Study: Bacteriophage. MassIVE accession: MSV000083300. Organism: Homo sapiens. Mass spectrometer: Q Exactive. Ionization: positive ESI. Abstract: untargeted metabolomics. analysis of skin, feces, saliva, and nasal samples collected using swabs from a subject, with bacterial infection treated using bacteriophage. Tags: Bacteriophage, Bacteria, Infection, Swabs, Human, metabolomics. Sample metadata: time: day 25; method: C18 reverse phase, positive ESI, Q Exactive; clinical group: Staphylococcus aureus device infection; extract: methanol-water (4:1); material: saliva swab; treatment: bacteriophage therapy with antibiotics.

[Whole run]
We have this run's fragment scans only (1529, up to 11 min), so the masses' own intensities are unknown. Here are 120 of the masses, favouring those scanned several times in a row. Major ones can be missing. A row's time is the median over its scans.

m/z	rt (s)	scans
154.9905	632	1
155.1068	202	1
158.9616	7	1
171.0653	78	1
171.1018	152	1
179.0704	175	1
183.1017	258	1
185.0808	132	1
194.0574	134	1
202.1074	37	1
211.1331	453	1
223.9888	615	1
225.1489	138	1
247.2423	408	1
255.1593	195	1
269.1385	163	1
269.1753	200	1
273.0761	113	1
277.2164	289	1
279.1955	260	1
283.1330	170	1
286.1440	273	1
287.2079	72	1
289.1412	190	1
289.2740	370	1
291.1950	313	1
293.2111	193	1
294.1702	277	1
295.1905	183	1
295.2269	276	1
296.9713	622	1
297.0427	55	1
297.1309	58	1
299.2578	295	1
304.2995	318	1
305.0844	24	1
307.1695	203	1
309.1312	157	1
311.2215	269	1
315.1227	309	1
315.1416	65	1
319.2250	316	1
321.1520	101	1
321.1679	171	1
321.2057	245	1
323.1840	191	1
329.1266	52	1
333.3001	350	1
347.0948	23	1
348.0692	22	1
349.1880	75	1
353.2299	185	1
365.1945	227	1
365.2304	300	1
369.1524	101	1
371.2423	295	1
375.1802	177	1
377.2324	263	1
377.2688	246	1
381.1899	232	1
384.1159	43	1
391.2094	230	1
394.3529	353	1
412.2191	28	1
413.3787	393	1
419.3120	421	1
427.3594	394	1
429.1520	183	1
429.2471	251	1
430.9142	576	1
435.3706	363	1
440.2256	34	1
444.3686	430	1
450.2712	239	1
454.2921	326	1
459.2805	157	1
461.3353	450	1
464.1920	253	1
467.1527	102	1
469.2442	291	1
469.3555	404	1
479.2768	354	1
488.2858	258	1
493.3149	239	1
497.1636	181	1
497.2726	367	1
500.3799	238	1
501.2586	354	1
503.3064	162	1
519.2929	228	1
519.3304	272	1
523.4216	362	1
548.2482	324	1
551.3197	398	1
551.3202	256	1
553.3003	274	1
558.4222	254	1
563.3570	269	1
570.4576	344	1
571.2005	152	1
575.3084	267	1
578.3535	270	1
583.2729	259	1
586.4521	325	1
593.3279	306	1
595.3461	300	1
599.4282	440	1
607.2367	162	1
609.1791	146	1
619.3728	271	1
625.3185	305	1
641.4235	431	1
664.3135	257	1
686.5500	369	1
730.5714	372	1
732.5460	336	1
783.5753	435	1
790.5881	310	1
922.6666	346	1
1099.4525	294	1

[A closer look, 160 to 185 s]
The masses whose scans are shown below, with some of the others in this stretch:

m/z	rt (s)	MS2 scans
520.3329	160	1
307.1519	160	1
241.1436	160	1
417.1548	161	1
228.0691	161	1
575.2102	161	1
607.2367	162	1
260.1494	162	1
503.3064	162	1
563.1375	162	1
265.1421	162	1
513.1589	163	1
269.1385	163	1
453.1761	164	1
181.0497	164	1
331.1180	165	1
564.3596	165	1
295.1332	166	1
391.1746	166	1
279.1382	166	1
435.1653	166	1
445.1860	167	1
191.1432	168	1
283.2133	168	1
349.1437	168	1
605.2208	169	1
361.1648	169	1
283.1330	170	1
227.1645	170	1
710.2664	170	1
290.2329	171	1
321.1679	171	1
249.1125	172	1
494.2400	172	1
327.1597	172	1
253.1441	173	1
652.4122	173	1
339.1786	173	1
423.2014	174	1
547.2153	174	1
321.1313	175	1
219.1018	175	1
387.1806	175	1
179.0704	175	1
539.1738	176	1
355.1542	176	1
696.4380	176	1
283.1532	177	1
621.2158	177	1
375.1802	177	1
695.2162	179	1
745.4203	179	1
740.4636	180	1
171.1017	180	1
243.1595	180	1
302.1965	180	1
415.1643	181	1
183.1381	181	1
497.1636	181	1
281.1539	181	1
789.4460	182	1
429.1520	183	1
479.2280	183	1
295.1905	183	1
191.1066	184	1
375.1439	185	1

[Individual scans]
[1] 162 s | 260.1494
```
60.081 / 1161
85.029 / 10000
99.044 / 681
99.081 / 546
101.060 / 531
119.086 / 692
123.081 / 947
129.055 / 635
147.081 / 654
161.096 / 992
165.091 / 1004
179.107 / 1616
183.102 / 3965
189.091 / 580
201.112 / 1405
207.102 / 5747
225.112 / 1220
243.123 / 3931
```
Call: CAR 5:1;O, C12H21NO5, [M+H]+; acylcarnitine by its class-specific fragments.
Peak formulas, by exact mass:
  m/z 243.123 C12H19O5+
  m/z 225.112 C12H17O4+
  m/z 207.102 C12H15O3+
  m/z 201.112 C10H17O4+
  m/z 189.091 C12H13O2+
  m/z 183.102 C10H15O3+
  m/z 179.107 C11H15O2+
  m/z 165.091 C10H13O2+
  m/z 161.096 C11H13O+
  m/z 147.081 C10H11O+
  m/z 129.055 C6H9O3+
  m/z 123.081 C8H11O+
  m/z 119.086 C9H11+
  m/z 101.060 C5H9O2+
  m/z 99.081 C6H11O+
  m/z 99.044 C5H7O2+
  m/z 85.029 C4H5O2+
  m/z 60.081 C3H10N+

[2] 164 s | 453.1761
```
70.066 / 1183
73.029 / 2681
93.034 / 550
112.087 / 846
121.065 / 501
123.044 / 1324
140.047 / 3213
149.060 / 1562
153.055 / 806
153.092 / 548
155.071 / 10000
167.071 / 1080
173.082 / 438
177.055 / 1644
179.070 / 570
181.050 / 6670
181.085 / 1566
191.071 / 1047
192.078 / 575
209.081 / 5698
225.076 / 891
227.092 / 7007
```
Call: C22H29O10+: either [2M+H]+ of C11H14O5, whose ion is the main fragment, or one molecule of that size.
Peak formulas, by exact mass:
  m/z 227.092 C11H15O5+
  m/z 225.076 C11H13O5+
  m/z 209.081 C11H13O4+
  m/z 191.071 C11H11O3+
  m/z 181.085 C10H13O3+
  m/z 181.050 C9H9O4+
  m/z 179.070 C10H11O3+
  m/z 177.055 C10H9O3+
  m/z 173.082 C8H13O4+
  m/z 167.071 C9H11O3+
  m/z 155.071 C8H11O3+
  m/z 153.092 C9H13O2+
  m/z 153.055 C8H9O3+
  m/z 149.060 C9H9O2+
  m/z 140.047 C7H8O3+•
  m/z 123.044 C7H7O2+
  m/z 121.065 C8H9O+
  m/z 93.034 C6H5O+
  m/z 73.029 C3H5O2+

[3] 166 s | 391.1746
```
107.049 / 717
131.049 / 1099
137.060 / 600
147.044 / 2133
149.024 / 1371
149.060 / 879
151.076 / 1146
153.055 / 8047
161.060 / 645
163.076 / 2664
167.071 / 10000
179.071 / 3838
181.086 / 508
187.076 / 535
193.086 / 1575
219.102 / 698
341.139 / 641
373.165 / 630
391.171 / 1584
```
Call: Likely formula C21H26O7 ([M+H]+, ion C21H27O7+). Confidence 0.78.
Peak formulas, by exact mass:
  m/z 391.171 precursor
  m/z 373.165 C21H25O6+
  m/z 341.139 C20H21O5+
  m/z 219.102 C13H15O3+
  m/z 193.086 C11H13O3+
  m/z 187.076 C12H11O2+
  m/z 181.086 C10H13O3+
  m/z 179.071 C10H11O3+
  m/z 167.071 C9H11O3+
  m/z 163.076 C10H11O2+
  m/z 161.060 C10H9O2+
  m/z 153.055 C8H9O3+
  m/z 151.076 C9H11O2+
  m/z 149.060 C9H9O2+
  m/z 149.024 C8H5O3+
  m/z 147.044 C9H7O2+
  m/z 137.060 C8H9O2+
  m/z 131.049 C9H7O+
  m/z 107.049 C7H7O+

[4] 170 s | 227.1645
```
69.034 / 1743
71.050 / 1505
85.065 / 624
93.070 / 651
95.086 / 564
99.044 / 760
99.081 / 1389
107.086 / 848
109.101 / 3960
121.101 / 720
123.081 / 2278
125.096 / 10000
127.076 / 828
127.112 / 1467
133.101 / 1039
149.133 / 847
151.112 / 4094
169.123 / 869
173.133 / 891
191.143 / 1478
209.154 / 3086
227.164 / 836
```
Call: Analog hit: 10-Hydroxydecanoic acid | O=C(O)CCCCCCCCCO | [M+H-H2O]+ | delta +56.0262 | +C3H4O. Ion formula C13H23O3+. Treat the relationship as a lead only.
Peak formulas, by exact mass:
  m/z 227.164 precursor
  m/z 209.154 C13H21O2+
  m/z 191.143 C13H19O+
  m/z 169.123 C10H17O2+
  m/z 151.112 C10H15O+
  m/z 127.112 C8H15O+
  m/z 127.076 C7H11O2+
  m/z 125.096 C8H13O+
  m/z 123.081 C8H11O+
  m/z 109.101 C8H13+
  m/z 107.086 C8H11+
  m/z 99.081 C6H11O+
  m/z 95.086 C7H11+
  m/z 93.070 C7H9+
  m/z 85.065 C5H9O+
  m/z 71.050 C4H7O+
  m/z 69.034 C4H5O+

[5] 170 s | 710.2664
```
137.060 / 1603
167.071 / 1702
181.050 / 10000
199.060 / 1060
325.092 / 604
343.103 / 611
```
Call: Likely formula C33H40O16 ([M+NH4]+, ion C33H44NO16+). Confidence 0.99. Class: Tannins.
Peak formulas, by exact mass:
  m/z 343.103 C15H19O9+
  m/z 325.092 C15H17O8+
  m/z 199.060 C9H11O5+
  m/z 181.050 C9H9O4+
  m/z 167.071 C9H11O3+
  m/z 137.060 C8H9O2+

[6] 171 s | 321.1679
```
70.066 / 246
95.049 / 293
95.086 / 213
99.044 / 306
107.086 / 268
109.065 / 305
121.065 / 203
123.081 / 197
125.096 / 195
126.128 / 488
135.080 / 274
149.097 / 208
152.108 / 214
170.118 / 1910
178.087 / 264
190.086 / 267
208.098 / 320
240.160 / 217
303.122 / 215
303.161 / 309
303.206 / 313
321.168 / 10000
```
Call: Small ions: 170.118 C9H16NO2+, 149.097 C10H13O+, 135.080 C9H11O+, 126.128 C8H16N+, 125.096 C8H13O+, 123.081 C8H11O+, 121.065 C8H9O+, 109.065 C7H9O+, 107.086 C8H11+, 99.044 C5H7O2+, 95.086 C7H11+, 95.049 C6H7O+, 70.066 C4H8N+.

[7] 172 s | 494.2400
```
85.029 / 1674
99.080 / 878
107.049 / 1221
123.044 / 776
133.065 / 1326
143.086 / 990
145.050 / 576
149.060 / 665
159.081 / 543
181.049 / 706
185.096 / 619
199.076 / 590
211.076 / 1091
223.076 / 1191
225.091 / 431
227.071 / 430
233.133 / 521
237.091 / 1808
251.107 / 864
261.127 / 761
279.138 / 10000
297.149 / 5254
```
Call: Likely formula C25H32O9 ([M+NH4]+, ion C25H36NO9+). Confidence 0.98.
Peak formulas, by exact mass:
  m/z 297.149 C19H21O3+
  m/z 251.107 C17H15O2+
  m/z 237.091 C16H13O2+
  m/z 233.133 C18H17+
  m/z 227.071 C14H11O3+
  m/z 225.091 C15H13O2+
  m/z 223.076 C15H11O2+
  m/z 211.076 C14H11O2+
  m/z 199.076 C13H11O2+
  m/z 185.096 C13H13O+
  m/z 181.049 C9H9O4+
  m/z 159.081 C11H11O+
  m/z 149.060 C9H9O2+
  m/z 145.050 C6H9O4+
  m/z 143.086 C11H11+
  m/z 133.065 C9H9O+
  m/z 123.044 C7H7O2+
  m/z 107.049 C7H7O+
  m/z 99.080 C6H11O+
  m/z 85.029 C4H5O2+

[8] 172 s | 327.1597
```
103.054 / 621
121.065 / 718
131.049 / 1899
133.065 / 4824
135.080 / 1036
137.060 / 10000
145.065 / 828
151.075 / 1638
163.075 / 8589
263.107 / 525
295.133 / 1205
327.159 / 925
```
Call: Ion formula C20H23O4+; adduct and structure open. Confidence 1.00.
Peak formulas, by exact mass:
  m/z 327.159 precursor
  m/z 295.133 C19H19O3+
  m/z 263.107 C18H15O2+
  m/z 163.075 C10H11O2+
  m/z 151.075 C9H11O2+
  m/z 145.065 C10H9O+
  m/z 137.060 C8H9O2+
  m/z 135.080 C9H11O+
  m/z 133.065 C9H9O+
  m/z 131.049 C9H7O+
  m/z 121.065 C8H9O+
  m/z 103.054 C8H7+

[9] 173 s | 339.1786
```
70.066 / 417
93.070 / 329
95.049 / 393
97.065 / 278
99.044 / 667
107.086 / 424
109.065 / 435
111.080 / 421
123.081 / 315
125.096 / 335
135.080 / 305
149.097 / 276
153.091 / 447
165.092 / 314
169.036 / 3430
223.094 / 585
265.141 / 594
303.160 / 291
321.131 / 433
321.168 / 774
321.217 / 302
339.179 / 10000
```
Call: Precursor loses H2O to 321.168. Small ions: 149.097 C10H13O+, 135.080 C9H11O+, 125.096 C8H13O+, 123.081 C8H11O+, 111.080 C7H11O+, 109.065 C7H9O+, 107.086 C8H11+, 99.044 C5H7O2+, 97.065 C6H9O+, 95.049 C6H7O+, 93.070 C7H9+, 70.066 C4H8N+.

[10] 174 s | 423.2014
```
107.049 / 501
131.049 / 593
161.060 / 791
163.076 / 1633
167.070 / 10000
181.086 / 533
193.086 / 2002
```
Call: [M+H]+ of C22H30O8; best candidate, uncertain: 5,5'-Dimethoxysecoisolariciresinol, COc1cc(CC(CO)C(CO)Cc2cc(OC)c(O)c(OC)c2)cc(OC)c1O. Confidence 0.56.
Peak formulas, by exact mass:
  m/z 193.086 C11H13O3+
  m/z 181.086 C10H13O3+
  m/z 167.070 C9H11O3+
  m/z 163.076 C10H11O2+
  m/z 161.060 C10H9O2+
  m/z 131.049 C9H7O+
  m/z 107.049 C7H7O+
Candidates for C22H30O8 [M+H]+, with the chance of each:
  5,5'-Dimethoxysecoisolariciresinol, COc1cc(CC(CO)C(CO)Cc2cc(OC)c(O)c(OC)c2)cc(OC)c1O, p=56%
  COc1cc(CC(O)C(O)CC(O)CCc2cc(OC)c(O)c(OC)c2)ccc1O, p=4%
  other, p=40%

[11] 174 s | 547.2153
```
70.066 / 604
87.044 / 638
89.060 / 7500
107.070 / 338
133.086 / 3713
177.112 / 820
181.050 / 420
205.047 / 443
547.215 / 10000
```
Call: Small ions: 133.086 C6H13O3+, 89.060 C4H9O2+, 87.044 C4H7O2+, 70.066 C4H8N+.

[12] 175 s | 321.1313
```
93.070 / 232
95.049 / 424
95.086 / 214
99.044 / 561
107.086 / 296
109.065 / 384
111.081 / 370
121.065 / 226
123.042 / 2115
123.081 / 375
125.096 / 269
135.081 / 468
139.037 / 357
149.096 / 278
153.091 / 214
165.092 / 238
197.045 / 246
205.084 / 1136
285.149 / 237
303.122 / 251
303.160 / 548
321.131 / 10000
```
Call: Likely formula C15H22O6 ([M+Na]+, ion C15H22NaO6+). Confidence 0.80.
Peak formulas, by exact mass:
  m/z 321.131 precursor
  m/z 303.122 C15H20NaO5+
  m/z 205.084 C10H14NaO3+
  m/z 197.045 C9H9O5+
  m/z 165.092 C10H13O2+
  m/z 153.091 C9H13O2+
  m/z 149.096 C10H13O+
  m/z 139.037 C5H8NaO3+
  m/z 135.081 C9H11O+
  m/z 125.096 C8H13O+
  m/z 123.081 C8H11O+
  m/z 123.042 C5H8NaO2+
  m/z 121.065 C8H9O+
  m/z 111.081 C7H11O+
  m/z 109.065 C7H9O+
  m/z 107.086 C8H11+
  m/z 99.044 C5H7O2+
  m/z 95.086 C7H11+
  m/z 95.049 C6H7O+
  m/z 93.070 C7H9+

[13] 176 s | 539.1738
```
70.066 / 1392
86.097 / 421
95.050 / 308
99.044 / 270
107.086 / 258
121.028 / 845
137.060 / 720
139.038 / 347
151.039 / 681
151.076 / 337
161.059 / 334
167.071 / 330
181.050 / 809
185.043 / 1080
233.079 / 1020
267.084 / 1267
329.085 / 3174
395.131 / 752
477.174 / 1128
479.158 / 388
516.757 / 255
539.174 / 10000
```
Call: Small ions: 167.071 C9H11O3+, 107.086 C8H11+, 99.044 C5H7O2+, 95.050 C6H7O+, 86.097 C5H12N+, 70.066 C4H8N+.

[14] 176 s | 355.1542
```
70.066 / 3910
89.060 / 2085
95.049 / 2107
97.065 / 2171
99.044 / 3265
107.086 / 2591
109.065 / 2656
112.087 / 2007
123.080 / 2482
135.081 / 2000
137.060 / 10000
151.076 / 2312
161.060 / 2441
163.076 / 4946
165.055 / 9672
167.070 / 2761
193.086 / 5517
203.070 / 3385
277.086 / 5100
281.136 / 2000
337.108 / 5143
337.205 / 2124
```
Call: Small ions: 135.081 C9H11O+, 123.080 C8H11O+, 112.087 C5H10N3+, 109.065 C7H9O+, 107.086 C8H11+, 99.044 C5H7O2+, 97.065 C6H9O+, 95.049 C6H7O+, 89.060 C4H9O2+, 70.066 C4H8N+.

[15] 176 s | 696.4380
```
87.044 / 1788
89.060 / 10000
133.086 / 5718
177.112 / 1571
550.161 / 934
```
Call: Likely HO-PEG15-OH, OCCOCCOCCOCCOCCOCCOCCOCCOCCOCCOCCOCCOCCOCCOCCO (C30H62O16, [M+NH4]+). Confidence 0.88. Class: Organooxygen compounds.
Peak formulas, by exact mass:
  m/z 177.112 C8H17O4+ from *CCOCCOCCOCCO
  m/z 133.086 C6H13O3+ from *CCOCCOCCO
  m/z 89.060 C4H9O2+ from *CCOCCO
  m/z 87.044 C4H7O2+
Candidates for C30H62O16 [M+NH4]+, with the chance of each:
  HO-PEG15-OH, OCCOCCOCCOCCOCCOCCOCCOCCOCCOCCOCCOCCOCCOCCOCCO, p=88%
  other, p=12%

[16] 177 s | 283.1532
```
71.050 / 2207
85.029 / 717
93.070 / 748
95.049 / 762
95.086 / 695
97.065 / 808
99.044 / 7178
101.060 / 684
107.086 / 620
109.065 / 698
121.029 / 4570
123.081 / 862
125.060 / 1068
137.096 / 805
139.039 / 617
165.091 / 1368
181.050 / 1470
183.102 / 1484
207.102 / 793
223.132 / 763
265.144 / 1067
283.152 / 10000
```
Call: Precursor loses H2O to 265.144, C2H4O2 to 223.132, C6H10O4 to 137.096. Tentative formulas, best first: C15H23O5+, score 0.85. If C15H23O5+: assigned ions: 265.144 C15H21O4+, 207.102 C12H15O3+, 183.102 C10H15O3+, 181.050 C9H9O4+, 165.091 C10H13O2+, 139.039 C7H7O3+, 137.096 C9H13O+, 125.060 C7H9O2+, 123.081 C8H11O+, 121.029 C7H5O2+, 109.065 C7H9O+, 107.086 C8H11+, 101.060 C5H9O2+, 99.044 C5H7O2+, 97.065 C6H9O+, 95.086 C7H11+, 95.049 C6H7O+, 93.070 C7H9+, 85.029 C4H5O2+, 71.050 C4H7O+.

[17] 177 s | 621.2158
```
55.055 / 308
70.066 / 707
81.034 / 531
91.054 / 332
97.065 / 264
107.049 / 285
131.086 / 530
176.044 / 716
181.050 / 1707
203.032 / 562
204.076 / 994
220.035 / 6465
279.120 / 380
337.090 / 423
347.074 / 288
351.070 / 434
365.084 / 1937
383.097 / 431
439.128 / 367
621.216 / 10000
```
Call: Small ions: 131.086 C10H11+, 91.054 C7H7+, 81.034 C5H5O+, 70.066 C4H8N+.

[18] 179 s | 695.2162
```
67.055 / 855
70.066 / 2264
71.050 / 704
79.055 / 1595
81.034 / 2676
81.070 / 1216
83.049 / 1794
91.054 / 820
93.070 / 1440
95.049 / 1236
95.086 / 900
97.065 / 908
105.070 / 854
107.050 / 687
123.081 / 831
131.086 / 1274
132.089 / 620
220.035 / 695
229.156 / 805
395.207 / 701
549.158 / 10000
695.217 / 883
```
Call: Precursor loses C6H10O4 to 549.158. Small ions: 131.086 C10H11+, 123.081 C8H11O+, 107.050 C7H7O+, 105.070 C8H9+, 97.065 C6H9O+, 95.086 C7H11+, 95.049 C6H7O+, 93.070 C7H9+, 91.054 C7H7+, 83.049 C5H7O+, 81.070 C6H9+, 81.034 C5H5O+, 79.055 C6H7+, 71.050 C4H7O+, 70.066 C4H8N+, 67.055 C5H7+.

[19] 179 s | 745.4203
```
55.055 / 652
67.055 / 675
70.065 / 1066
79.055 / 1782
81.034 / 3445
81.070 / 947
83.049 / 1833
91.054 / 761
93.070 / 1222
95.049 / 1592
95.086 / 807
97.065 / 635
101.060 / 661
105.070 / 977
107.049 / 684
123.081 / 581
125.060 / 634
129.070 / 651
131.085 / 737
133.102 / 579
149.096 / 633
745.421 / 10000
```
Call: Small ions: 149.096 C10H13O+, 133.102 C10H13+, 131.085 C10H11+, 129.070 C10H9+, 125.060 C7H9O2+, 123.081 C8H11O+, 107.049 C7H7O+, 105.070 C8H9+, 101.060 C5H9O2+, 97.065 C6H9O+, 95.086 C7H11+, 95.049 C6H7O+, 93.070 C7H9+, 91.054 C7H7+, 83.049 C5H7O+, 81.070 C6H9+, 81.034 C5H5O+, 79.055 C6H7+, 70.065 C4H8N+, 67.055 C5H7+, 55.055 C4H7+.

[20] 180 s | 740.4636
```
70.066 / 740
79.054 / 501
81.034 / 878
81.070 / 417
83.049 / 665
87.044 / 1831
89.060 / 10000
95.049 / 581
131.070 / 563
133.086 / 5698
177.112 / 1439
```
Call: [M+NH4]+ of C32H66O17; probably HO-PEG16-OH, OCCOCCOCCOCCOCCOCCOCCOCCOCCOCCOCCOCCOCCOCCOCCOCCO or a near isomer. Confidence 0.82. Class: Organooxygen compounds.
Peak formulas, by exact mass:
  m/z 177.112 C8H17O4+
  m/z 133.086 C6H13O3+
  m/z 131.070 C6H11O3+
  m/z 95.049 C6H7O+
  m/z 89.060 C4H9O2+
  m/z 87.044 C4H7O2+
  m/z 83.049 C5H7O+
  m/z 81.070 C6H9+
  m/z 81.034 C5H5O+
  m/z 79.054 C6H7+
Candidates for C32H66O17 [M+NH4]+, with the chance of each:
  HO-PEG16-OH, OCCOCCOCCOCCOCCOCCOCCOCCOCCOCCOCCOCCOCCOCCOCCOCCO, p=27%
  other, p=73%

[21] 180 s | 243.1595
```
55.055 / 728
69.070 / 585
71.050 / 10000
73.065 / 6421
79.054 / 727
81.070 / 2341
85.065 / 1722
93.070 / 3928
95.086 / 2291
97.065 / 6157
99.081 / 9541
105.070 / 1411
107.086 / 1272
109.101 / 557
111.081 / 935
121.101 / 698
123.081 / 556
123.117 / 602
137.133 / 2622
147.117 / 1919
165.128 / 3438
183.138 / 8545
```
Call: Likely formula C13H22O4 ([M+H]+, ion C13H23O4+). Confidence 0.91.
Peak formulas, by exact mass:
  m/z 183.138 C11H19O2+
  m/z 165.128 C11H17O+
  m/z 147.117 C11H15+
  m/z 137.133 C10H17+
  m/z 123.117 C9H15+
  m/z 123.081 C8H11O+
  m/z 121.101 C9H13+
  m/z 111.081 C7H11O+
  m/z 109.101 C8H13+
  m/z 107.086 C8H11+
  m/z 105.070 C8H9+
  m/z 99.081 C6H11O+
  m/z 97.065 C6H9O+
  m/z 95.086 C7H11+
  m/z 93.070 C7H9+
  m/z 85.065 C5H9O+
  m/z 81.070 C6H9+
  m/z 79.054 C6H7+
  m/z 73.065 C4H9O+
  m/z 71.050 C4H7O+
  m/z 69.070 C5H9+
  m/z 55.055 C4H7+

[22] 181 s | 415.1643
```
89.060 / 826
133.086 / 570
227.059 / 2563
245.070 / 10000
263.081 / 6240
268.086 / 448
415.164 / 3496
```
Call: Small ions: 133.086 C6H13O3+, 89.060 C4H9O2+. Tentative formulas, best first: C17H27N4O6S+, score 0.09.

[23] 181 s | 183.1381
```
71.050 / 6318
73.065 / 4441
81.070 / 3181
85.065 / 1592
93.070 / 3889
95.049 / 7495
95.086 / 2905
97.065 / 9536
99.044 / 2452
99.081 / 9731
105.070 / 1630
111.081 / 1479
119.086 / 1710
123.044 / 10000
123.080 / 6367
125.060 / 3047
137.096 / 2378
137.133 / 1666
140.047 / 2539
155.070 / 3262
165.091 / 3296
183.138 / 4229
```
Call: Ion formula C11H19O2+; adduct and structure open. Confidence 1.00.
Peak formulas, by exact mass:
  m/z 183.138 precursor
  m/z 137.133 C10H17+
  m/z 137.096 C9H13O+
  m/z 125.060 C7H9O2+
  m/z 123.080 C8H11O+
  m/z 119.086 C9H11+
  m/z 111.081 C7H11O+
  m/z 105.070 C8H9+
  m/z 99.081 C6H11O+
  m/z 99.044 C5H7O2+
  m/z 97.065 C6H9O+
  m/z 95.086 C7H11+
  m/z 95.049 C6H7O+
  m/z 93.070 C7H9+
  m/z 85.065 C5H9O+
  m/z 81.070 C6H9+
  m/z 73.065 C4H9O+
  m/z 71.050 C4H7O+

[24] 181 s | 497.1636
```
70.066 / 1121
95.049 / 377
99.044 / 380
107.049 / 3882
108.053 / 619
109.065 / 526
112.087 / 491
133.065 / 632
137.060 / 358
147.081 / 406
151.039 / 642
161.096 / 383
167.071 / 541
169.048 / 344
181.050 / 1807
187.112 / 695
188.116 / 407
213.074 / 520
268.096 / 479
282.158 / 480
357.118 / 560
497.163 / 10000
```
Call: Small ions: 112.087 C5H10N3+, 109.065 C7H9O+, 107.049 C7H7O+, 99.044 C5H7O2+, 95.049 C6H7O+, 70.066 C4H8N+.

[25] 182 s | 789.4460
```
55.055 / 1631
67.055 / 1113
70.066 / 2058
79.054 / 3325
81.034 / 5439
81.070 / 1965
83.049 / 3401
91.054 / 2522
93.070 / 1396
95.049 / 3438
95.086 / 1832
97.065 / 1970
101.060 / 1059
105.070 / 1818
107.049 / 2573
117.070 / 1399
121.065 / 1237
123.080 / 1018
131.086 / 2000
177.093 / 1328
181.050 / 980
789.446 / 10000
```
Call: Small ions: 131.086 C10H11+, 123.080 C8H11O+, 121.065 C8H9O+, 117.070 C9H9+, 107.049 C7H7O+, 105.070 C8H9+, 101.060 C5H9O2+, 97.065 C6H9O+, 95.086 C7H11+, 95.049 C6H7O+, 93.070 C7H9+, 91.054 C7H7+, 83.049 C5H7O+, 81.070 C6H9+, 81.034 C5H5O+, 79.054 C6H7+, 70.066 C4H8N+, 67.055 C5H7+, 55.055 C4H7+.

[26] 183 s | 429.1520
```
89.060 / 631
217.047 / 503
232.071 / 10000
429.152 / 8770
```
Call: [M+Na]+ of C21H26O8; best candidate, uncertain: COc1cc(C(O)C(CO)Oc2c(OC)cc(C=CCO)cc2OC)ccc1O. Confidence 0.57.
Peak formulas, by exact mass:
  m/z 429.152 precursor
  m/z 232.071 C11H13NaO4+•
  m/z 217.047 C10H10NaO4+
  m/z 89.060 C4H9O2+
Candidates for C21H26O8 [M+Na]+, with the chance of each:
  COc1cc(C(O)C(CO)Oc2c(OC)cc(C=CCO)cc2OC)ccc1O, p=57%
  COc1ccc(C(O)C(CO)Oc2c(OC)cc(C=CCO)cc2OC)cc1O, p=4%
  other, p=39%

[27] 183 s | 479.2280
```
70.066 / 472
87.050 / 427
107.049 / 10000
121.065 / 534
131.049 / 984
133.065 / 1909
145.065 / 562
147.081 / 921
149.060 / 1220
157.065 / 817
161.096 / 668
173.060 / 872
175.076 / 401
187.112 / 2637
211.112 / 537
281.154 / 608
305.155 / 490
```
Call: [M+H]+ of C25H34O9; a weak lead is OCC1OC(OC(CCc2ccc(O)cc2)CC(O)CCc2ccc(O)cc2)C(O)C(O)C1O or something close to it. Confidence 0.57.
Peak formulas, by exact mass:
  m/z 281.154 C19H21O2+
  m/z 211.112 C15H15O+
  m/z 187.112 C13H15O+
  m/z 175.076 C11H11O2+
  m/z 173.060 C11H9O2+
  m/z 161.096 C11H13O+
  m/z 157.065 C11H9O+
  m/z 149.060 C9H9O2+
  m/z 147.081 C10H11O+
  m/z 145.065 C10H9O+
  m/z 133.065 C9H9O+
  m/z 131.049 C9H7O+
  m/z 121.065 C8H9O+
  m/z 107.049 C7H7O+

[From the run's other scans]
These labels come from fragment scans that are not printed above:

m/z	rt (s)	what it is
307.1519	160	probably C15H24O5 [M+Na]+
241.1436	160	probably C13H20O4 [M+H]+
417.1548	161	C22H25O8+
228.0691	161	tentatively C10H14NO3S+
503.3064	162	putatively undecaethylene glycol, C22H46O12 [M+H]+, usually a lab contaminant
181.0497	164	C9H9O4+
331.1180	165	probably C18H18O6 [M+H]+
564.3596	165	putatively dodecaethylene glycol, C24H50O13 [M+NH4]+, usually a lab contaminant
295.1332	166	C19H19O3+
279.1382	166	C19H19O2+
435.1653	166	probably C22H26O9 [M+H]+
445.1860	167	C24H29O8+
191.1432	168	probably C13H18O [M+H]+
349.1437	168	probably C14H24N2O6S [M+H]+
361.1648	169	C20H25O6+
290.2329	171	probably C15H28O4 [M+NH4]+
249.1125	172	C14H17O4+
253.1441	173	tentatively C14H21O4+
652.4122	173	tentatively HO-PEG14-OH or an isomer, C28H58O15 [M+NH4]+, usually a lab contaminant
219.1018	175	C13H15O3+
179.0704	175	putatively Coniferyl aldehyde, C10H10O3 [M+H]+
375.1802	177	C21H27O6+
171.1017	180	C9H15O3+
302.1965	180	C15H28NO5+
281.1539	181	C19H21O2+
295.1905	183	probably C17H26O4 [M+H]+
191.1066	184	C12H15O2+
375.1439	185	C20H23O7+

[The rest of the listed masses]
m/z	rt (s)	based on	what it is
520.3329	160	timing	probably [M+NH4]+ of the molecule that gives 503.3064 (putatively undecaethylene glycol), usually a lab contaminant
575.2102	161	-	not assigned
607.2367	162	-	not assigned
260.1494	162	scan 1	CAR 5:1;O, C12H21NO5 [M+H]+
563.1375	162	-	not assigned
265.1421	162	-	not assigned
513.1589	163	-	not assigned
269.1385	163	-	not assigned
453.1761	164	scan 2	C22H29O10+
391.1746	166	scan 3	probably C21H26O7 [M+H]+
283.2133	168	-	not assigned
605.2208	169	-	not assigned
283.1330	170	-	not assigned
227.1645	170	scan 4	C13H23O3+
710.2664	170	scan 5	probably C33H40O16 [M+NH4]+
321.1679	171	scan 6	not assigned
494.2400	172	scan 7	probably C25H32O9 [M+NH4]+
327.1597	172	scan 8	C20H23O4+
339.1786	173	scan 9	not assigned
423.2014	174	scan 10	tentatively 5,5'-Dimethoxysecoisolariciresinol, C22H30O8 [M+H]+
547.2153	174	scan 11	not assigned
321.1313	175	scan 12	probably C15H22O6 [M+Na]+
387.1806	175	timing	probably [M+H-2H2O]+ of the molecule that gives 423.2014 (tentatively 5,5'-Dimethoxysecoisolariciresinol)
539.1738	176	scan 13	not assigned
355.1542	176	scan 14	not assigned
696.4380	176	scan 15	likely HO-PEG15-OH, C30H62O16 [M+NH4]+, usually a lab contaminant
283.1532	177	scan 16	not assigned
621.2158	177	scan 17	not assigned
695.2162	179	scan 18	not assigned
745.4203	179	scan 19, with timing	probably [M+Na]+ of the molecule that gives 740.4636 (likely HO-PEG16-OH or an isomer), usually a lab contaminant
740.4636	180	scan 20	likely HO-PEG16-OH or an isomer, C32H66O17 [M+NH4]+, usually a lab contaminant
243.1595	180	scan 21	probably C13H22O4 [M+H]+
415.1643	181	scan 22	not assigned
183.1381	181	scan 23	C11H19O2+
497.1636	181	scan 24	not assigned
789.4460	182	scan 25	not assigned
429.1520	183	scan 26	tentatively COc1cc(C(O)C(CO)Oc2c(OC)cc(C=CCO)cc2OC)ccc1O, C21H26O8 [M+Na]+
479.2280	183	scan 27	tentatively OCC1OC(OC(CCc2ccc(O)cc2)CC(O)CCc2ccc(O)cc2)C(O)C(O)C1O or an isomer, C25H34O9 [M+H]+

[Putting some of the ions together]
- At 162 s, 2 masses probably come from one molecule, putatively undecaethylene glycol (C22H46O12), usually a lab contaminant: 503.3064 [M+H]+ and 520.3329 [M+NH4]+.
- At 174 s, 2 masses probably come from one molecule, tentatively 5,5'-Dimethoxysecoisolariciresinol (C22H30O8): 423.2014 [M+H]+ and 387.1806 [M+H-2H2O]+.
- At 180 s, 2 masses probably come from one molecule, likely HO-PEG16-OH or an isomer (C32H66O17), usually a lab contaminant: 740.4636 [M+NH4]+ and 745.4203 [M+Na]+.